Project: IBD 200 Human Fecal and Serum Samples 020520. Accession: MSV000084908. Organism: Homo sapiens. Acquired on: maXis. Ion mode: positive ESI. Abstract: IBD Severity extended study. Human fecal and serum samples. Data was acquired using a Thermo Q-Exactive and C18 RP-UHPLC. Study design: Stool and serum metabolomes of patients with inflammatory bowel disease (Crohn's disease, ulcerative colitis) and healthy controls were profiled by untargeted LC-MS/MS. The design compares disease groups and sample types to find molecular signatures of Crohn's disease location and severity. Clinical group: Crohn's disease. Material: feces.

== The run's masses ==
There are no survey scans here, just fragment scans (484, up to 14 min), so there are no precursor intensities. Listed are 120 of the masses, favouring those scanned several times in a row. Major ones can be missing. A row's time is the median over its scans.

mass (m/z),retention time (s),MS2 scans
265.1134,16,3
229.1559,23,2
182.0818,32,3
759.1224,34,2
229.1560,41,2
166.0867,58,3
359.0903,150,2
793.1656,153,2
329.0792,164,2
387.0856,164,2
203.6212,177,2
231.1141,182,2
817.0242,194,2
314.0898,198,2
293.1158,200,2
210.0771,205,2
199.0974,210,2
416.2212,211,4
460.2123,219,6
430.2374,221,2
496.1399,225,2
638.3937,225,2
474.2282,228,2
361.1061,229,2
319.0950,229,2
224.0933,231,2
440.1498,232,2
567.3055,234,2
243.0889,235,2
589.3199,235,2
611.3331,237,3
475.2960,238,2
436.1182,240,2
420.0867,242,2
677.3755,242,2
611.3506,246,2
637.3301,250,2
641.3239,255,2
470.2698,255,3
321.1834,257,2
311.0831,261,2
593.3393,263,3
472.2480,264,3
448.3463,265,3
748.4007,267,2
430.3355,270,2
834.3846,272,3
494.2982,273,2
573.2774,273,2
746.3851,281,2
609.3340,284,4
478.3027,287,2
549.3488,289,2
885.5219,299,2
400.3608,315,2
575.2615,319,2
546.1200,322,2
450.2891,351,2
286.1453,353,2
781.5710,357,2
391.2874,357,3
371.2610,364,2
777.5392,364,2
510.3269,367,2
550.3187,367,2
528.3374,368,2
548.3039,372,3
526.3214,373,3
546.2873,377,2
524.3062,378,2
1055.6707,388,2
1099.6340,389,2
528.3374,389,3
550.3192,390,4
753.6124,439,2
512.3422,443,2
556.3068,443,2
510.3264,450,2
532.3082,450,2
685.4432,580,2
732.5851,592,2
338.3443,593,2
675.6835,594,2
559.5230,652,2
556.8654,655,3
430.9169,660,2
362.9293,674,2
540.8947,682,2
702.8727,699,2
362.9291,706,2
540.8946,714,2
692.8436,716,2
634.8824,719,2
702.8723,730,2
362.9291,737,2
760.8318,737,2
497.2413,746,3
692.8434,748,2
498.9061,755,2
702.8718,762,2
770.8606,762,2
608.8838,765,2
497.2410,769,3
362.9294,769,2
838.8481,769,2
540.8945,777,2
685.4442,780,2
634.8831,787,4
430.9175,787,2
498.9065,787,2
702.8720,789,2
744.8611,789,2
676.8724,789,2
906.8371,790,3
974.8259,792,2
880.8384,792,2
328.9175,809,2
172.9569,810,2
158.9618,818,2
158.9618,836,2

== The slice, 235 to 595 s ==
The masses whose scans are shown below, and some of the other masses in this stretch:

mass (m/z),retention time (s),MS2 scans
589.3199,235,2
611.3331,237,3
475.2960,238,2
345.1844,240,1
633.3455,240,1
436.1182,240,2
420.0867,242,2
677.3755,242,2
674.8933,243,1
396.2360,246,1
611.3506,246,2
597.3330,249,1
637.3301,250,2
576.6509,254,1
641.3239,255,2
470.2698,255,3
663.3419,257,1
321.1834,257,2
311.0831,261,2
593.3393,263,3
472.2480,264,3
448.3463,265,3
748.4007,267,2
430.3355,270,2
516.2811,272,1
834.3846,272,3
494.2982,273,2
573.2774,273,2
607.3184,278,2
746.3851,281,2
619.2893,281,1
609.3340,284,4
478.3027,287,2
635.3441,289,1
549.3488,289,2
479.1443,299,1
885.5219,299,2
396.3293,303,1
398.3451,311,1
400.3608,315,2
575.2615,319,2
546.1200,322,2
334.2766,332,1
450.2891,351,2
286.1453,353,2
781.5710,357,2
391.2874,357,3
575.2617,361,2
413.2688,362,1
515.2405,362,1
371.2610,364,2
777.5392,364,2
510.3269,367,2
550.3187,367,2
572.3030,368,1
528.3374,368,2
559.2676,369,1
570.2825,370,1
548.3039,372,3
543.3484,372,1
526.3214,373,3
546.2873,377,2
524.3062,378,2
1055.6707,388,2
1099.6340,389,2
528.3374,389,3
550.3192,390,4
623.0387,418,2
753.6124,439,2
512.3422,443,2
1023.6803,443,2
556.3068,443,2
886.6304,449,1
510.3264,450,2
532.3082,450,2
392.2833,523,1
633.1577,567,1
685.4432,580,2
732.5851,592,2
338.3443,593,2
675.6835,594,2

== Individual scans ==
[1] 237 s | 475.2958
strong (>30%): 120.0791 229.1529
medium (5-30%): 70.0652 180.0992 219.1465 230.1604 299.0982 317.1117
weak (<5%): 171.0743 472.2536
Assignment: Ion C25H39N4O5+, likely [M+H]+ of C25H38N4O5; structure open.
Possible structures for C25H38N4O5 [M+H]+ (probability): CCC(C)C(NC(=O)C1CCCN1C(=O)C(Cc1ccccc1)NC(=O)C(N)C(C)C)C(=O)O (in silico) (12%) | CC(C)CC(NC(=O)C1CCCN1C(=O)C(Cc1ccccc1)NC(=O)C(N)C(C)C)C(=O)O (in silico) (5%) | something else (83%)
Assigned peaks: 317.1117: C16H17N2O5+ | 229.1529: C11H21N2O3+ | 219.1465: C13H19N2O+ | 180.0992: C10H14NO2+ | 171.0743: C7H11N2O3+ | 120.0791: C8H10N+ | 70.0652: C4H8N+

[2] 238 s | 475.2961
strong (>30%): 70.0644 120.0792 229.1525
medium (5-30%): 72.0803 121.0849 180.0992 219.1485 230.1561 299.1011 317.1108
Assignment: Ion C25H39N4O5+, likely [M+H]+ of C25H38N4O5; structure open.
Possible structures for C25H38N4O5 [M+H]+ (probability): CCC(C)C(NC(=O)C1CCCN1C(=O)C(Cc1ccccc1)NC(=O)C(N)C(C)C)C(=O)O (in silico) (12%) | CC(C)CC(NC(=O)C1CCCN1C(=O)C(Cc1ccccc1)NC(=O)C(N)C(C)C)C(=O)O (in silico) (5%) | something else (83%)
Assigned peaks: 317.1108: C16H17N2O5+ | 229.1525: C11H21N2O3+ | 180.0992: C10H14NO2+ | 120.0792: C8H10N+ | 72.0803: C4H10N+ | 70.0644: C4H8N+

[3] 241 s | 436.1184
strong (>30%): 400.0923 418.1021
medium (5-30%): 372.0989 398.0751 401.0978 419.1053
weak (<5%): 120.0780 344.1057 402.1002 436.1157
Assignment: Losses from the precursor: H2O to 418.1021, 2 H2O to 400.0923. No confident formula. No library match.

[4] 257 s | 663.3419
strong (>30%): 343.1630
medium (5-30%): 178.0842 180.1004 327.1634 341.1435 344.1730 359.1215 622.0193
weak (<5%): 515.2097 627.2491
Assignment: Ion C34H48N4NaO8+, likely [2M+Na]+ of C17H24N2O4; structure open. This ion alone may not settle the call.
Assigned peaks: 344.1730: C22H22N3O+ | 180.1004: C10H14NO2+ | 178.0842: C10H12NO2+

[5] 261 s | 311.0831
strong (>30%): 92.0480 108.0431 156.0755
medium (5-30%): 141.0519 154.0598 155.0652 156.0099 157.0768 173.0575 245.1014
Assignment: Level 2: Sulfadimethoxine | C12H14N4O4S | [M+H]+ | COc1cc(NS(=O)(=O)c2ccc(N)cc2)nc(OC)n1. (Benzene and substituted derivatives).
Assigned peaks: 245.1014: C12H13N4O2+ loss of H2O2S | 156.0755: C6H10N3O2+ (piece *Nc1cc(OC)nc(OC)n1) | 156.0099: C6H6NO2S+ (piece *S(=O)(=O)c1ccc(N)cc1) | 154.0598: C6H8N3O2+ (piece *Nc1cc(OC)nc(OC)n1) | 108.0431: C6H6NO+ | 92.0480: C6H6N+ (piece *c1ccc(N)cc1)

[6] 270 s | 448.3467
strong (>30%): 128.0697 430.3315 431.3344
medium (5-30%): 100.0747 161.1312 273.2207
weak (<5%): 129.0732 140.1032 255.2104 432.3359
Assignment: Ion formula C27H46NO4+; adduct and structure open.

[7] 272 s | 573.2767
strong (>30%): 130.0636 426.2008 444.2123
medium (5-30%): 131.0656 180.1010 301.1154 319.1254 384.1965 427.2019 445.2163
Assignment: Ion formula probably C32H37N4O6+.
Assigned peaks: 444.2123: C28H30NO4+ | 427.2019: C30H25N3+• | 426.2008: C28H28NO3+ | 319.1254: C16H19N2O5+ | 301.1154: C16H17N2O4+ | 180.1010: C10H14NO2+ | 130.0636: C9H8N+

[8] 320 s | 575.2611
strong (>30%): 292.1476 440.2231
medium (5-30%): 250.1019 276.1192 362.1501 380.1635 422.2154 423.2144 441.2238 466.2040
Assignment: Tentatively para-Hydroxyatorvastatin, CC(C)c1c(C(=O)Nc2ccc(O)cc2)c(-c2ccccc2)c(-c2ccc(F)cc2)n1CCC(O)CC(O)CC(=O)O (C33H35FN2O6, [M+H]+). Likely class: Pyrroles.
Possible structures for C33H35FN2O6 [M+H]+ (probability): para-Hydroxyatorvastatin, CC(C)c1c(C(=O)Nc2ccc(O)cc2)c(-c2ccccc2)c(-c2ccc(F)cc2)n1CCC(O)CC(O)CC(=O)O (66%) | ortho-Hydroxyatorvastatin, CC(C)c1c(C(=O)Nc2ccccc2O)c(-c2ccccc2)c(-c2ccc(F)cc2)n1CCC(O)CC(O)CC(=O)O (12%) | something else (22%)
Assigned peaks: 466.2040: C26H30N2O6+• | 440.2231: C29H29FN2O+• | 380.1635: C23H23FNO3+ | 292.1476: C20H19FN+ | 276.1192: C15H18NO4+

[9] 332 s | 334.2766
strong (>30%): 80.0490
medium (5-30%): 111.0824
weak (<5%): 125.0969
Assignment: Ion formula C21H36NO2+; adduct and structure open.
Possible structures (probability): ethyl 2-pyridin-1-ium-1-yltetradecanoate, CCCCCCCCCCCCC(C(=O)OCC)[n+]1ccccc1 as [M]+ (5%) | 2-pyridin-1-ium-1-ylhexadecanoic acid, CCCCCCCCCCCCCCC(C(=O)[O-])[n+]1ccccc1 as [M+H]+ (4%) | 2-(pyridin-1-ium-1-ylmethyl)pentadecanoic acid, CCCCCCCCCCCCCC(C[n+]1ccccc1)C(=O)O as [M]+ (3%) | something else (88%)
Assigned peaks: 80.0490: C5H6N+

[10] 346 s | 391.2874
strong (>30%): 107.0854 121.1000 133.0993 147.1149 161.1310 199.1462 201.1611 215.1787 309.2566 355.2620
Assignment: [M+H]+ of 12-Ketolithocholic acid (C24H38O4); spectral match. C12CCC3CC(O)CCC3(C)C1CC(=O)C1(C)C(C(C)CCC(=O)O)CCC21. (Lipids and lipid-like molecules > Steroids and steroid derivatives).
Assigned peaks: 201.1611: C15H21+ | 199.1462: C15H19+ | 161.1310: C12H17+ | 147.1149: C11H15+ | 133.0993: C10H13+ | 121.1000: C9H13+ | 107.0854: C8H11+

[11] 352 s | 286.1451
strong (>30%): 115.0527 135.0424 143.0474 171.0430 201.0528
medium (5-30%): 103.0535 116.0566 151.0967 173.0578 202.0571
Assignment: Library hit: Piperine; C17H19NO3; [M+H]+; O=C(C=CC=Cc1ccc2c(c1)OCO2)N1CCCCC1.
Assigned peaks: 201.0528: C12H9O3+ (piece *C(=O)C=CC=Cc1ccc2c(c1)OCO2) | 173.0578: C11H9O2+ (piece *C=CC=Cc1ccc2c(c1)OCO2) | 171.0430: C11H7O2+ | 151.0967: C9H13NO+• | 143.0474: C10H7O+ | 135.0424: C8H7O2+ | 115.0527: C9H7+ | 103.0535: C8H7+

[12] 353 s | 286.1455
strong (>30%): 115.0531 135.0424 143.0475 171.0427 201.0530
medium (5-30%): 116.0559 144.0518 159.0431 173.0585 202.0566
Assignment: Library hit: Piperine; C17H19NO3; [M+H]+; O=C(C=CC=Cc1ccc2c(c1)OCO2)N1CCCCC1. Belongs to Alkaloids and derivatives.
Assigned peaks: 201.0530: C12H9O3+ (piece *C(=O)C=CC=Cc1ccc2c(c1)OCO2) | 173.0585: C11H9O2+ (piece *C=CC=Cc1ccc2c(c1)OCO2) | 171.0427: C11H7O2+ | 159.0431: C10H7O2+ | 143.0475: C10H7O+ | 135.0424: C8H7O2+ | 115.0531: C9H7+

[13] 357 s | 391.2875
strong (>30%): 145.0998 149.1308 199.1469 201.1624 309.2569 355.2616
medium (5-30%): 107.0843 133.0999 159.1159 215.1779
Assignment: C24H38O4, seen as [M+H]+. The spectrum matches 12-Ketolithocholic acid, CC(CCC(=O)O)C1CCC2C3CCC4CC(O)CCC4(C)C3CC(=O)C12C (MSI level 2).
Assigned peaks: 355.2616: C24H35O2+ loss of 2 H2O | 215.1779: C16H23+ | 201.1624: C15H21+ | 199.1469: C15H19+ | 159.1159: C12H15+ | 149.1308: C11H17+ | 145.0998: C11H13+ | 133.0999: C10H13+ | 107.0843: C8H11+

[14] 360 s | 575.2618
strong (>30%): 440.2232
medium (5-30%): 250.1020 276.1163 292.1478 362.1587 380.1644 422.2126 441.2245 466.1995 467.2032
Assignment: para-Hydroxyatorvastatin, CC(C)c1c(C(=O)Nc2ccc(O)cc2)c(-c2ccccc2)c(-c2ccc(F)cc2)n1CCC(O)CC(O)CC(=O)O or a close isomer (C33H35FN2O6, [M+H]+). Likely class: Pyrroles.
Possible structures for C33H35FN2O6 [M+H]+ (probability): para-Hydroxyatorvastatin, CC(C)c1c(C(=O)Nc2ccc(O)cc2)c(-c2ccccc2)c(-c2ccc(F)cc2)n1CCC(O)CC(O)CC(=O)O (41%) | ortho-Hydroxyatorvastatin, CC(C)c1c(C(=O)Nc2ccccc2O)c(-c2ccccc2)c(-c2ccc(F)cc2)n1CCC(O)CC(O)CC(=O)O (12%) | something else (47%)
Assigned peaks: 440.2232: C29H29FN2O+• | 422.2126: C29H27FN2+• | 380.1644: C26H21FN2+• | 292.1478: C20H19FN+ | 276.1163: C19H15FN+

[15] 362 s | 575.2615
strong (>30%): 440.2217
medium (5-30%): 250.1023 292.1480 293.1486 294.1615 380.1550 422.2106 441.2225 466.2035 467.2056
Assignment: para-Hydroxyatorvastatin, CC(C)c1c(C(=O)Nc2ccc(O)cc2)c(-c2ccccc2)c(-c2ccc(F)cc2)n1CCC(O)CC(O)CC(=O)O or a close isomer (C33H35FN2O6, [M+H]+). Likely class: Pyrroles.
Assigned peaks: 466.2035: C26H30N2O6+• | 294.1615: C20H21FN+ | 292.1480: C20H19FN+

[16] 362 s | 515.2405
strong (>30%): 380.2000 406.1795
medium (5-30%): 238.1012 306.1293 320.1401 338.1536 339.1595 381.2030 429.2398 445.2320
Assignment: Ion C31H32FN2O4+, likely [M+H]+ of C31H31FN2O4; structure open.
Possible structures for C31H31FN2O4 [M+H]+ (probability): CC(C)c1c(C(=O)Nc2ccc(O)cc2)c(-c2ccccc2)c(-c2ccc(F)cc2)n1CCCCC(=O)O (in silico) (16%) | something else (84%)
Assigned peaks: 380.2000: C24H27FNO2+ | 338.1536: C21H21FNO2+ | 238.1012: C16H13FN+

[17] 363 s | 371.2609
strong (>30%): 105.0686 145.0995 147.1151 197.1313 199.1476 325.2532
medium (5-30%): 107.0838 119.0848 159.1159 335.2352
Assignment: Ion formula C24H35O3+; adduct and structure open. Likely class: Steroids and steroid derivatives.
Possible structures for C24H34O3 [M+H]+ (probability): CC(CCC(=O)O)C1CCC2C3C=CC4C=CCCC4(C)C3CC(=O)C12C (in silico) (10%) | 3-Oxo-5beta-chola-8(14),11-dien-24-oic Acid, CC(CCC(=O)O)C1CCC2=C3CCC4CC(=O)CCC4(C)C3C=CC21C (4%) | something else (86%)
Assigned peaks: 335.2352: C24H31O+ loss of 2 H2O | 197.1313: C15H17+ | 159.1159: C12H15+ | 147.1151: C11H15+ | 145.0995: C11H13+ | 119.0848: C9H11+ | 107.0838: C8H11+ | 105.0686: C8H9+

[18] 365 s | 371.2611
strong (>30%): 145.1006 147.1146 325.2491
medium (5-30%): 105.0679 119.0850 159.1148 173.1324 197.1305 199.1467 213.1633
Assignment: Ion formula C24H35O3+; adduct and structure open.
Assigned peaks: 325.2491: C23H33O+ loss of CH2O2 | 199.1467: C15H19+ | 197.1305: C15H17+ | 159.1148: C12H15+ | 147.1146: C11H15+ | 145.1006: C11H13+ | 119.0850: C9H11+ | 105.0679: C8H9+

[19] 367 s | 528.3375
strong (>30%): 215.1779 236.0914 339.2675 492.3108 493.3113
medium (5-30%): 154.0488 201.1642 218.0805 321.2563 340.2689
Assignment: Level 3: C28H49NO6S | [M+H]+ | CC(CCC(=O)NCC(C)(C)S(=O)(=O)O)C1CCC2C3C(O)CC4CC(O)CCC4(C)C3CCC12C or isomer.
Assigned peaks: 492.3108: C28H46NO4S+ loss of 2 H2O | 339.2675: C21H39OS+ | 321.2563: C21H37S+ | 236.0914: C9H18NO4S+ | 215.1779: C16H23+ | 201.1642: C12H25S+ | 154.0488: C7H8NO3+

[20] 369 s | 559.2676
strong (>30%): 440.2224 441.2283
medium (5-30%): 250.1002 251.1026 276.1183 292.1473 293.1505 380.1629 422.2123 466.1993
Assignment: Ion C33H36FN2O5+, likely [M+H]+ of C33H35FN2O5; structure open. Likely class: Pyrroles.
Assigned peaks: 422.2123: C29H27FN2+• | 292.1473: C20H19FN+ | 250.1002: C17H13FN+

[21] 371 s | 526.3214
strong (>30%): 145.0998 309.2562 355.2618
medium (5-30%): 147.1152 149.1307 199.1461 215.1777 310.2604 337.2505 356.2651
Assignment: Precursor ion composition C28H48NO6S+; no structure assigned.
Assigned peaks: 337.2505: C21H37OS+ | 215.1777: C16H23+ | 199.1461: C15H19+ | 149.1307: C11H17+ | 147.1152: C11H15+ | 145.0998: C11H13+

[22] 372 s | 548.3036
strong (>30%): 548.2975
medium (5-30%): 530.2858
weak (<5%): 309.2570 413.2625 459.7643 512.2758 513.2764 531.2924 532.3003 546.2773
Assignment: Putatively Prostaglandin E2 p-benzamidophenyl ester (C33H41NO6, [M+H]+): CCCCCC(O)C=CC1C(O)CC(=O)C1CC=CCCCC(=O)Oc1ccc(NC(=O)c2ccccc2)cc1.
Assigned peaks: 548.2975: C33H42NO6+ precursor | 531.2924: C33H41NO5+• | 530.2858: C33H40NO5+ loss of H2O | 512.2758: C33H38NO4+ loss of 2 H2O

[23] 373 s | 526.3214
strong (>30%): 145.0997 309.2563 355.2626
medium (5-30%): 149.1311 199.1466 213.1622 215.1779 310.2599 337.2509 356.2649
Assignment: Formula only (level 4): ion C28H48NO6S+; adduct uncertain.
Assigned peaks: 355.2626: C21H39O2S+ | 337.2509: C21H37OS+ | 215.1779: C16H23+ | 213.1622: C16H21+ | 199.1466: C15H19+ | 149.1311: C11H17+ | 145.0997: C11H13+

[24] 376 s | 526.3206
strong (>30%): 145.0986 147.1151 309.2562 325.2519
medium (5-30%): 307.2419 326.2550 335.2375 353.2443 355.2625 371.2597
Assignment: By mass alone: 147.1151 C11H15+. No confident formula. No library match.

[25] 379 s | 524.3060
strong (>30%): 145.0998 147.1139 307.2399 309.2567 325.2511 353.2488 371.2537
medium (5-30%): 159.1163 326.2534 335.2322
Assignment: By mass alone: 145.0998 C11H13+. No confident formula. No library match.

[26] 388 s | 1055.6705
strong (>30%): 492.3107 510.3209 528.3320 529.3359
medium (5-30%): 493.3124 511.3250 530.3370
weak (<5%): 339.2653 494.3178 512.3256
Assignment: Ion formula C62H91N2O12+; adduct and structure open.

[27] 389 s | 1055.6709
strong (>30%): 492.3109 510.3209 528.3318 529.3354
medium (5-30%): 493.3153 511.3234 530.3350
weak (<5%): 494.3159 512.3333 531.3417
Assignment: Ion formula C62H91N2O12+; adduct and structure open.

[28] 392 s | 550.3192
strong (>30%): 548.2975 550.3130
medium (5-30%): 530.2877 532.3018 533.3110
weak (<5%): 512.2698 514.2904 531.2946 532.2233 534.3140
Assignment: Losses from the precursor: H2O to 532.3018. Candidate ion formulas, none certain: C33H44NO6+ 0.33. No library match.

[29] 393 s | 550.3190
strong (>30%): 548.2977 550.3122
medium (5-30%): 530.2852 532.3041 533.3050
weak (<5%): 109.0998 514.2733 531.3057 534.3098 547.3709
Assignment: Ion formula probably C31H45NNaO6+. A better scan would help confirm this.

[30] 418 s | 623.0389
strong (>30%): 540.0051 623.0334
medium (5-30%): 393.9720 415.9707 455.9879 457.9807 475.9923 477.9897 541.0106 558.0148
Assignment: Likely inorganic or metal-containing ion. A better scan would help confirm this.

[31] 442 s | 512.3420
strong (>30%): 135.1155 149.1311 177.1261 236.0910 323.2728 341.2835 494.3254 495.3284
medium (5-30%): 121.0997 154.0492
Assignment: Ion formula C31H46NO5+; adduct and structure open. Likely class: Steroids and steroid derivatives.
Assigned peaks: 177.1261: C12H17O+ | 154.0492: C7H8NO3+ | 149.1311: C11H17+ | 135.1155: C10H15+ | 121.0997: C9H13+

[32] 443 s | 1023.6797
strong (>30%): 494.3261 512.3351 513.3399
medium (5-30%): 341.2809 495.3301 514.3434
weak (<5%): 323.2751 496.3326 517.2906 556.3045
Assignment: Ion formula probably C62H91N2O10+. Likely class: Steroids and steroid derivatives.
Possible structures for C31H45NO5 [2M+H]+ (probability): CC(CCC(=O)Nc1ccc(O)c(C(=O)O)c1)C1CCC2C3CCC4CC(O)CCC4(C)C3CCC12C (in silico) (19%) | something else (81%)
Assigned peaks: 494.3261: C24H48NO9+ | 341.2809: C24H37O+

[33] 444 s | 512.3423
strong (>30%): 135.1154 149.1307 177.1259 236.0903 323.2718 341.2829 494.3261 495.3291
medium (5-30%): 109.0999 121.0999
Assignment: Ion formula C31H46NO5+; adduct and structure open. Likely class: Steroids and steroid derivatives.
Assigned peaks: 323.2718: C24H35+ | 236.0903: C12H14NO4+ | 177.1259: C12H17O+ | 149.1307: C11H17+ | 135.1154: C10H15+ | 121.0999: C9H13+ | 109.0999: C8H13+

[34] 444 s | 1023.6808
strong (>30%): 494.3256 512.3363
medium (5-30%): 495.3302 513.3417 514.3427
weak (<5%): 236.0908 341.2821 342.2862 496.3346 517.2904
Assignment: Ion formula probably C62H91N2O10+. Likely class: Steroids and steroid derivatives.
Possible structures for C31H45NO5 [2M+H]+ (probability): CC(CCC(=O)Nc1ccc(O)c(C(=O)O)c1)C1CCC2C3CCC4CC(O)CCC4(C)C3CCC12C (in silico) (19%) | something else (81%)
Assigned peaks: 512.3363: C24H50NO10+ | 494.3256: C24H48NO9+

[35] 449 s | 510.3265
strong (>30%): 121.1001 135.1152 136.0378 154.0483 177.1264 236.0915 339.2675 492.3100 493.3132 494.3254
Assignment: Ion formula probably C31H44NO5+.
Possible structures for C31H45NO6 [M+H-H2O]+ (probability): CC(CCC(=O)Nc1ccc(O)c(C(=O)O)c1)C1CCC2C3C(O)CC4CC(O)CCC4(C)C3CCC12C (14%) | something else (86%)
Assigned peaks: 177.1264: C12H17O+ | 154.0483: C7H8NO3+ | 136.0378: C7H6NO2+ | 135.1152: C10H15+ | 121.1001: C9H13+

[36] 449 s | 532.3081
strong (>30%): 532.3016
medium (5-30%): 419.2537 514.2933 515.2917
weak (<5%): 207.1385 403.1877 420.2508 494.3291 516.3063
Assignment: Ion formula C31H43NNaO5+; adduct and structure open. This ion alone may not settle the call.

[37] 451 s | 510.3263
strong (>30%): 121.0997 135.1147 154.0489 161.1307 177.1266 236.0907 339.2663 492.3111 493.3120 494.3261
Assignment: Ion formula C31H44NO5+; adduct and structure open.
Assigned peaks: 339.2663: C24H35O+ | 236.0907: C12H14NO4+ | 177.1266: C12H17O+ | 161.1307: C12H17+ | 154.0489: C7H8NO3+ | 135.1147: C10H15+ | 121.0997: C9H13+

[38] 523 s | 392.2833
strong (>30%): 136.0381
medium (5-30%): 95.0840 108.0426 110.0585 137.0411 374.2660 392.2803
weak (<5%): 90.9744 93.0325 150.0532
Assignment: Likely 5-(hexadecanoylamino)-2-hydroxybenzoic acid, CCCCCCCCCCCCCCCC(=O)Nc1ccc(O)c(C(=O)O)c1 or a close isomer (C23H37NO4, [M+H]+). Likely class: Benzene and substituted derivatives.
Assigned peaks: 374.2660: C23H36NO3+ loss of H2O | 136.0381: C7H6NO2+ | 110.0585: C6H8NO+ | 108.0426: C6H6NO+ | 95.0840: C7H11+

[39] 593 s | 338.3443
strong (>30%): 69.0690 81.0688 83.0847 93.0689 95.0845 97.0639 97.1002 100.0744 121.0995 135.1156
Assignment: Ion formula C22H44NO+; adduct and structure open. Likely class: Fatty Acyls.
Assigned peaks: 135.1156: C10H15+ | 121.0995: C9H13+ | 100.0744: C5H10NO+ | 97.1002: C7H13+ | 97.0639: C6H9O+ | 95.0845: C7H11+ | 93.0689: C7H9+ | 83.0847: C6H11+ | 81.0688: C6H9+ | 69.0690: C5H9+

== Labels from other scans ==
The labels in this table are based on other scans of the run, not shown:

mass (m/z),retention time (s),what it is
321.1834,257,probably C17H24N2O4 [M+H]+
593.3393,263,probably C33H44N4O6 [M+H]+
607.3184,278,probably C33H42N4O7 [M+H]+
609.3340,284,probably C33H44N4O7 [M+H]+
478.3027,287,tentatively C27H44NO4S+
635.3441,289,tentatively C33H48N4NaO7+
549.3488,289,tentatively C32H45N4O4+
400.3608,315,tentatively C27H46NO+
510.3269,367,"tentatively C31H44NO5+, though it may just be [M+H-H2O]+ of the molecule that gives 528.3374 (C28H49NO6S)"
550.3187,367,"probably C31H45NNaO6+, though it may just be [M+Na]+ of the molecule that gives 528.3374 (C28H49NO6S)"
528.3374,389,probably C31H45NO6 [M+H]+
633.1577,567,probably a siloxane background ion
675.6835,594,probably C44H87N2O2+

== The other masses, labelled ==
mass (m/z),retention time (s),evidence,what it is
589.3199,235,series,"probably an ethoxylated polymer, one of a series 44.026 Da apart in neutral mass"
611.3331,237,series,"probably an ethoxylated polymer, one of a series 44.026 Da apart in neutral mass"
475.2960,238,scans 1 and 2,probably C25H38N4O5 [M+H]+
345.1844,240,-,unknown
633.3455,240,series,"probably an ethoxylated polymer, one of a series 44.026 Da apart in neutral mass"
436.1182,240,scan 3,unknown
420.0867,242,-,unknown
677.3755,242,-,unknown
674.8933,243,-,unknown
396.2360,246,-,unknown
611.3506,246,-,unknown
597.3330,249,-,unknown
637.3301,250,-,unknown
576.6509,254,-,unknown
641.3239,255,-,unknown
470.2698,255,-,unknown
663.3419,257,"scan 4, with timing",probably [2M+Na]+ of the molecule that gives 321.1834 (C17H24N2O4)
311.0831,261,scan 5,"putatively Sulfadimethoxine, C12H14N4O4S [M+H]+, often an added standard"
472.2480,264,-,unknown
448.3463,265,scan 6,probably C27H46NO4+
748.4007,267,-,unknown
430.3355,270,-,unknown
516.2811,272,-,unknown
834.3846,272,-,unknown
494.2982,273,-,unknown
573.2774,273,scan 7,tentatively C32H37N4O6+
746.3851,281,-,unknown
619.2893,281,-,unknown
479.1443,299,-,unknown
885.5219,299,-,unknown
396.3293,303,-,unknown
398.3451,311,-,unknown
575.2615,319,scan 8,"tentatively para-Hydroxyatorvastatin, C33H35FN2O6 [M+H]+"
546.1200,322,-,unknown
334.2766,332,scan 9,C21H36NO2+
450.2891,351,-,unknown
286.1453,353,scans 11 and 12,"putatively Piperine, C17H19NO3 [M+H]+"
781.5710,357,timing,probably [2M+H]+ of the molecule that gives 391.2874 (putatively 12-Ketolithocholic acid)
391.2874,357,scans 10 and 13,"putatively 12-Ketolithocholic acid, C24H38O4 [M+H]+"
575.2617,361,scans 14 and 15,"para-Hydroxyatorvastatin or an isomer, C33H35FN2O6 [M+H]+"
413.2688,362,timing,probably [M+Na]+ of the molecule that gives 391.2874 (putatively 12-Ketolithocholic acid)
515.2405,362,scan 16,probably C31H31FN2O4 [M+H]+
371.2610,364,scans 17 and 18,C24H35O3+
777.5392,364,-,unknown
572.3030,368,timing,probably [M+2Na-H]+ of the molecule that gives 528.3374 (C28H49NO6S)
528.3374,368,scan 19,"tentatively CC(CCC(=O)NCC(C)(C)S(=O)(=O)O)C1CCC2C3C(O)CC4CC(O)CCC4(C)C3CCC12C or an isomer, C28H49NO6S [M+H]+"
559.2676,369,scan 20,probably C33H35FN2O5 [M+H]+
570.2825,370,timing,probably [M+Na]+ of the molecule that gives 548.3039 (putatively Prostaglandin E2 p-benzamidophenyl ester)
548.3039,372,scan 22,"putatively Prostaglandin E2 p-benzamidophenyl ester, C33H41NO6 [M+H]+"
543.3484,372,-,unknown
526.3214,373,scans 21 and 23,C28H48NO6S+
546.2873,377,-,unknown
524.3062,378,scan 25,unknown
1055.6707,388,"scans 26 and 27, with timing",probably [2M+H]+ of the molecule that gives 528.3374 (C31H45NO6)
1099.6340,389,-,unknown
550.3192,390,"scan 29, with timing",probably [M+Na]+ of the molecule that gives 528.3374 (C31H45NO6)
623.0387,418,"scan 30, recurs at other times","probably an inorganic or metal-containing ion (perhaps background, or a peak's tail)"
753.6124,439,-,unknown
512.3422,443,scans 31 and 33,C31H46NO5+
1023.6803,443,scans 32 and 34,tentatively C62H91N2O10+
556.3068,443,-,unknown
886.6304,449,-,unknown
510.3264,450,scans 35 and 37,tentatively C31H44NO5+
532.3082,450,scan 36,probably C31H43NNaO5+
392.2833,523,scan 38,"likely 5-(hexadecanoylamino)-2-hydroxybenzoic acid or an isomer, C23H37NO4 [M+H]+"
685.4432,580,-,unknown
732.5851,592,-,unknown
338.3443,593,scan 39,C22H44NO+

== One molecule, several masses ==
- At 257 s, 2 masses probably come from one molecule, C17H24N2O4: 321.1834 [M+H]+ and 663.3419 [2M+Na]+.
- At 357 s, 3 masses probably come from one molecule, putatively 12-Ketolithocholic acid (C24H38O4): 391.2874 [M+H]+, 413.2688 [M+Na]+ and 781.5710 [2M+H]+.
- At 368 s, 2 masses probably come from one molecule, tentatively CC(CCC(=O)NCC(C)(C)S(=O)(=O)O)C1CCC2C3C(O)CC4CC(O)CCC4(C)C3CCC12C or an isomer (C28H49NO6S): 528.3374 [M+H]+ and 572.3030 [M+2Na-H]+.
- At 372 s, 2 masses probably come from one molecule, putatively Prostaglandin E2 p-benzamidophenyl ester (C33H41NO6): 548.3039 [M+H]+ and 570.2825 [M+Na]+.
- At 389 s, 3 masses probably come from one molecule, C31H45NO6: 528.3374 [M+H]+, 550.3192 [M+Na]+ and 1055.6707 [2M+H]+.